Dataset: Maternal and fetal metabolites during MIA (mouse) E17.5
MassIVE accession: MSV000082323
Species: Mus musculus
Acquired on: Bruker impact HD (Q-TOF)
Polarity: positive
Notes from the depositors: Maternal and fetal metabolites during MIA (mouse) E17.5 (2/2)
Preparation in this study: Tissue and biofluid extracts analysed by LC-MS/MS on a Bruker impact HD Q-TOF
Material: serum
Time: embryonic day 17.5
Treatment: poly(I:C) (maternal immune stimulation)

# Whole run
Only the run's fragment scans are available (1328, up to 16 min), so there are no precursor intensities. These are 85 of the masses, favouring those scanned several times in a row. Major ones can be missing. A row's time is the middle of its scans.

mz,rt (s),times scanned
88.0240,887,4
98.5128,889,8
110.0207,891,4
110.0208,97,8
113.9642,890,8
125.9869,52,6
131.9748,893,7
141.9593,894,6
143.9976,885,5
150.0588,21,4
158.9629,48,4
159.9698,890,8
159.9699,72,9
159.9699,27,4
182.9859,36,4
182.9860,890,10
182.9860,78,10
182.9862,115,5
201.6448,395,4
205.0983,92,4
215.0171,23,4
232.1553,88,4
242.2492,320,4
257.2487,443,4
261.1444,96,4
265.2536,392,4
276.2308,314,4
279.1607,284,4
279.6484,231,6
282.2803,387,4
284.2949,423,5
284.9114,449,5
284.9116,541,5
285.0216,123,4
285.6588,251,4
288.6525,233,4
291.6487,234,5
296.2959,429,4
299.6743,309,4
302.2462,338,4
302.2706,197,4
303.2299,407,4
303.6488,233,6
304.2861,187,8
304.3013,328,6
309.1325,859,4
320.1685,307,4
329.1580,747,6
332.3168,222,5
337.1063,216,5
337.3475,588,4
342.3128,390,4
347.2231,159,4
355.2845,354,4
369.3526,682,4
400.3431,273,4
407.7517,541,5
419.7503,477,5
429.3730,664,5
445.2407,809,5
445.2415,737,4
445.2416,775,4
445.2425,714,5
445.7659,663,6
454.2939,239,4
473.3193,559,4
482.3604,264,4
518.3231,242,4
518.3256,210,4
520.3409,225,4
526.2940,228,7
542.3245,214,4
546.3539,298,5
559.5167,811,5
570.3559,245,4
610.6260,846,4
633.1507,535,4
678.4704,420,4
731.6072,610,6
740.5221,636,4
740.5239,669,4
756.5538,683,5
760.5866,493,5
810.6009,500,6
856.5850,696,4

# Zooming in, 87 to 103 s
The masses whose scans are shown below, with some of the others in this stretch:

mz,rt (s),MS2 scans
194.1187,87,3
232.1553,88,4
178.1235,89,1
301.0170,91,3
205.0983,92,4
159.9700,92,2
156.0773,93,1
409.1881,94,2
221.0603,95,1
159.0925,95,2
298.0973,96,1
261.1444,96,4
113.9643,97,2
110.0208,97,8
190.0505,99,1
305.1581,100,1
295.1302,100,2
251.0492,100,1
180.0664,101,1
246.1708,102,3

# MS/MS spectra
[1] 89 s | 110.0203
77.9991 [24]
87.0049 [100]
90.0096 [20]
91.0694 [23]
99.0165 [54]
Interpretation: Likely inorganic or metal-containing ion. This scan alone may not settle the call.

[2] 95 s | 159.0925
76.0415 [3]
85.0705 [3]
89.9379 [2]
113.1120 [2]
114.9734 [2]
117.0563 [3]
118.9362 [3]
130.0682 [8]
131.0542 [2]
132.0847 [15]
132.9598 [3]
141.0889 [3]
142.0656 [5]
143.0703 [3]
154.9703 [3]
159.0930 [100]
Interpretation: Ion C10H11N2+, likely [M+H]+ of C10H10N2; structure open.

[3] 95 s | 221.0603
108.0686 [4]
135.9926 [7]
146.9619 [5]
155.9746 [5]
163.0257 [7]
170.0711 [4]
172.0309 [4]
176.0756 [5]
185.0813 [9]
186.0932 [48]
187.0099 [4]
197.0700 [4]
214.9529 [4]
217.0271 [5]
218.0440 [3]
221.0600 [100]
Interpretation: Ion formula C10H10ClN4+; adduct and structure open. This scan alone may not settle the call.

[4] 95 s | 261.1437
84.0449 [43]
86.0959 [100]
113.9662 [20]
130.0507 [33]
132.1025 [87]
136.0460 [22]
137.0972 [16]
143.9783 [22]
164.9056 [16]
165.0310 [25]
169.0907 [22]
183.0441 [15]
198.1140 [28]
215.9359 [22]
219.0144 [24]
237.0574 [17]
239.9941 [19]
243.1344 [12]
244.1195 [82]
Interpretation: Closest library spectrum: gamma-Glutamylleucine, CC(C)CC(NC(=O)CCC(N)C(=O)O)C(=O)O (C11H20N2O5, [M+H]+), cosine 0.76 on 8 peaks; too weak to name it. Ranked ion formulas (unconfirmed): C11H21N2O5+, score 0.92. The first would be C11H20N2O5 as [M+H]+. Under C11H21N2O5+: assigned ions: 244.1195 C11H18NO5+, 243.1344 C11H19N2O4+, 198.1140 C10H16NO3+, 137.0972 C9H13O+, 132.1025 C6H14NO2+, 130.0507 C5H8NO3+, 86.0959 C5H12N+, 84.0449 C4H6NO+. Neutral losses: NH3 to 244.1195, H2O to 243.1344, C5H7NO3 to 132.1025.

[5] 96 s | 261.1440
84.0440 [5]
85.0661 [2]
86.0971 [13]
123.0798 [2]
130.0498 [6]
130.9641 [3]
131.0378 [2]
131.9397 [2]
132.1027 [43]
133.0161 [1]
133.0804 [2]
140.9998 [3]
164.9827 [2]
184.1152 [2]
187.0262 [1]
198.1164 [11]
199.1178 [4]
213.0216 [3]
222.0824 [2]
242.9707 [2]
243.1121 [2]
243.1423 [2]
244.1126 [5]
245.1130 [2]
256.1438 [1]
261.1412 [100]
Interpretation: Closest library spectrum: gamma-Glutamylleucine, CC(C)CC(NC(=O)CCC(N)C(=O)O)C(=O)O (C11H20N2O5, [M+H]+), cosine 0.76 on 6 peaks; too weak to name it. Ranked ion formulas (unconfirmed): C11H21N2O5+, score 0.12. Neutral losses: C5H7NO3 to 132.1027.

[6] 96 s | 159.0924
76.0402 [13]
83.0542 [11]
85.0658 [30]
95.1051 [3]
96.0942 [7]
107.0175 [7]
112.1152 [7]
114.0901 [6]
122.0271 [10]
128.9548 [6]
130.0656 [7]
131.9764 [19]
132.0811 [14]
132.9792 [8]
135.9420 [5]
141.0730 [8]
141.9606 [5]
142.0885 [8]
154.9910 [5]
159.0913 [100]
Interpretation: Ion formula C10H11N2+; adduct and structure open. This scan alone may not settle the call.

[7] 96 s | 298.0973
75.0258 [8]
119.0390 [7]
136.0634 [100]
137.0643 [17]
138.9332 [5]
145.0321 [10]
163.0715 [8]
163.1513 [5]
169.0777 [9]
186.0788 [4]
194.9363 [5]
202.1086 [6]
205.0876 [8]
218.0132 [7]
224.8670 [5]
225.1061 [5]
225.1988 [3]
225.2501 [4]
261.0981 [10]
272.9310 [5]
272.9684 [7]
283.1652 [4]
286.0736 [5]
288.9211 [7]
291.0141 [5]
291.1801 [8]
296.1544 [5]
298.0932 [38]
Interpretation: Tentatively 5'-methylthioadenosine, CSCC1OC(n2cnc3c(N)ncnc32)C(O)C1O (C11H15N5O3S, [M+H]+). Class: 5'-deoxyribonucleosides.
Ranked candidates for C11H15N5O3S [M+H]+: 5'-methylthioadenosine, CSCC1OC(n2cnc3c(N)ncnc32)C(O)C1O (0.58) | CSC1C(O)C(CO)OC1n1cnc2c(N)ncnc21 (0.07) | something else (0.35)
Fragment ions: m/z 75.0258 C3H7S+ | m/z 145.0321 C6H9O2S+ | m/z 186.0788 C9H8N5+ | m/z 202.1086 C10H12N5+ loss of CH4O3S

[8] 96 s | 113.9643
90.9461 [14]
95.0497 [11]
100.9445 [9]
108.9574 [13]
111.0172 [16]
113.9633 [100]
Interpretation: Likely iron adduct ion: FeC2H4NO+. This scan alone may not settle the call.

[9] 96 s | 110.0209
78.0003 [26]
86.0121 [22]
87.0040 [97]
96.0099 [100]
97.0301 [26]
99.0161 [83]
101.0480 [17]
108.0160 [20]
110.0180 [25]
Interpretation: Likely inorganic or metal-containing ion.

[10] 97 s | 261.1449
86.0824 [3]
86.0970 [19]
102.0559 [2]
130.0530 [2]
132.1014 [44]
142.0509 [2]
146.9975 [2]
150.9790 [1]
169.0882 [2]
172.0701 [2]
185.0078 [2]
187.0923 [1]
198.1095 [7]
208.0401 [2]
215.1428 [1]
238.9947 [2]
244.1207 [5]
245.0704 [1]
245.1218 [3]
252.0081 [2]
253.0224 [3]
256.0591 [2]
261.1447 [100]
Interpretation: Ion C11H21N2O5+, likely [M+H]+ of C11H20N2O5; structure open. Class: Carboxylic acids and derivatives. This scan alone may not settle the call.
Ranked candidates for C11H20N2O5 [M+H]+: gamma-Glutamylleucine, CC(C)CC(NC(=O)CCC(N)C(=O)O)C(=O)O (0.41) | gamma-Glu-Ile, CCC(C)C(NC(=O)CCC(N)C(=O)O)C(=O)O (0.22) | 2-[[(4S)-4-amino-4-carboxybutanoyl]amino]hexanoic acid, CCCCC(NC(=O)CCC(N)C(=O)O)C(=O)O (0.05) | something else (0.32)
Fragment ions: m/z 86.0970 C5H12N+ | m/z 132.1014 C6H14NO2+ | m/z 142.0509 C6H8NO3+ | m/z 244.1207 C11H18NO5+ loss of NH3 | m/z 261.1447 C11H21N2O5+ precursor

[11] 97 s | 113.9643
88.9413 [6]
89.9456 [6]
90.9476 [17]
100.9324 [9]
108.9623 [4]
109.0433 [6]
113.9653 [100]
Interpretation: Likely iron adduct ion: FeC2H4NO+. This scan alone may not settle the call.

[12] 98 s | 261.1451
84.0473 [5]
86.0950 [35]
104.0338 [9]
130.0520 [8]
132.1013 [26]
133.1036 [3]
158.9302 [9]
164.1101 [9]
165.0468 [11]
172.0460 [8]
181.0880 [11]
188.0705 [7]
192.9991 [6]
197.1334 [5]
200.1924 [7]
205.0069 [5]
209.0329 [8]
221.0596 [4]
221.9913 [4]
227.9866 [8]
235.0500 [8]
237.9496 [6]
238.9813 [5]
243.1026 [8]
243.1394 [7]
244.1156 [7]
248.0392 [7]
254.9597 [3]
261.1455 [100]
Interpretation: Ion formula C11H21N2O5+; adduct and structure open.

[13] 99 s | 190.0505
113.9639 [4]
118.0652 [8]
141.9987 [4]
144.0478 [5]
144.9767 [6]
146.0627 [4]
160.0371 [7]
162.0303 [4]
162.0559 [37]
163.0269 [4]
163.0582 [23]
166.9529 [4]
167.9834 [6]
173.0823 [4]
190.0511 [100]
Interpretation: Ion C10H8NO3+, likely [M+H]+ of C10H7NO3; structure open.

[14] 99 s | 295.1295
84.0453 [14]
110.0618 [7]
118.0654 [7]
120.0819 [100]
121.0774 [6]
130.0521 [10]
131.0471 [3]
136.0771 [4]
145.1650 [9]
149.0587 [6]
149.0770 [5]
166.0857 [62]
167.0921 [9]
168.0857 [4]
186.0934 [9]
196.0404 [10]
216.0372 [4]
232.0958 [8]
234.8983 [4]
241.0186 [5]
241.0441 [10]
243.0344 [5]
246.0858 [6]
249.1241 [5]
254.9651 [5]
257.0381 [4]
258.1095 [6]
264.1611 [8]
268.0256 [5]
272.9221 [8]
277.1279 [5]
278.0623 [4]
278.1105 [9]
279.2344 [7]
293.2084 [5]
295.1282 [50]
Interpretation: C14H18N2O5, [M+H]+: Glutamylphenylalanine or an isomer (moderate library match). NC(CCC(=O)NC(Cc1ccccc1)C(=O)O)C(=O)O. Belongs to Carboxylic acids and derivatives.
Fragment ions: m/z 84.0453 C4H6NO+ | m/z 120.0819 C8H10N+ | m/z 166.0857 C9H12NO2+ | m/z 186.0934 C12H12NO+ | m/z 232.0958 C13H14NO3+ loss of CH5NO2 | m/z 295.1282 C14H19N2O5+ precursor

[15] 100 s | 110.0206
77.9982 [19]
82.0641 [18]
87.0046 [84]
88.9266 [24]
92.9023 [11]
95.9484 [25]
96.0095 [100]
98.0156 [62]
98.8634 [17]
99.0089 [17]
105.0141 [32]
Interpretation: Unknown.

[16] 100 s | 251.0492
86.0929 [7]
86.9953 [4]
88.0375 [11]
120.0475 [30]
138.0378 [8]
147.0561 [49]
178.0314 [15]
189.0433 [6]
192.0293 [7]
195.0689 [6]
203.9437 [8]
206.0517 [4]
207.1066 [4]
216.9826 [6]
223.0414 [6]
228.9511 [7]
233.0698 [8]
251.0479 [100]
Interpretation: Ranked ion formulas (unconfirmed): C11H11N2O3S+, score 0.38.

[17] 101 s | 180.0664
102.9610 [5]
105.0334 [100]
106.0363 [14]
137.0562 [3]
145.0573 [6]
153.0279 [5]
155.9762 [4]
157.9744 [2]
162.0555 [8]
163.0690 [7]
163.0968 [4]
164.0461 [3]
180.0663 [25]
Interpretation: Ion formula C9H10NO3+; adduct and structure open. Class: Benzene and substituted derivatives. This scan alone may not settle the call.
Fragment ions: m/z 105.0334 C7H5O+ loss of C2H5NO2 | m/z 162.0555 C9H8NO2+ loss of H2O | m/z 180.0663 C9H10NO3+ precursor

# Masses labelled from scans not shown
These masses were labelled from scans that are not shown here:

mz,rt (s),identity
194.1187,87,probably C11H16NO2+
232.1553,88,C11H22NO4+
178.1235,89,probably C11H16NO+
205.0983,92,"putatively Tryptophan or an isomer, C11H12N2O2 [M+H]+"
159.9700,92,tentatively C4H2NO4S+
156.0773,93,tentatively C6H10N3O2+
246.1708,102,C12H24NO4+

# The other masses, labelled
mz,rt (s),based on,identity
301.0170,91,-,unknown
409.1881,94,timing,probably [2M+H]+ of the molecule that gives 205.0983 (putatively Tryptophan or an isomer)
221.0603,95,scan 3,probably C10H10ClN4+
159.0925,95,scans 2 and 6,probably C10H10N2 [M+H]+
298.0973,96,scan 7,"tentatively 5'-methylthioadenosine, C11H15N5O3S [M+H]+"
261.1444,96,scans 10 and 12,probably C11H20N2O5 [M+H]+
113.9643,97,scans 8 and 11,probably an iron adduct ion
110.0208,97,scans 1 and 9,probably an inorganic or metal-containing ion
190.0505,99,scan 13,probably C10H7NO3 [M+H]+
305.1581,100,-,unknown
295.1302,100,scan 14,"tentatively Glutamylphenylalanine or an isomer, C14H18N2O5 [M+H]+"
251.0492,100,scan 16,unknown
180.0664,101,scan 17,probably C9H10NO3+

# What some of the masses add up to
- At 92 s, 2 masses probably come from one molecule, putatively Tryptophan or an isomer (C11H12N2O2): 205.0983 [M+H]+ and 409.1881 [2M+H]+.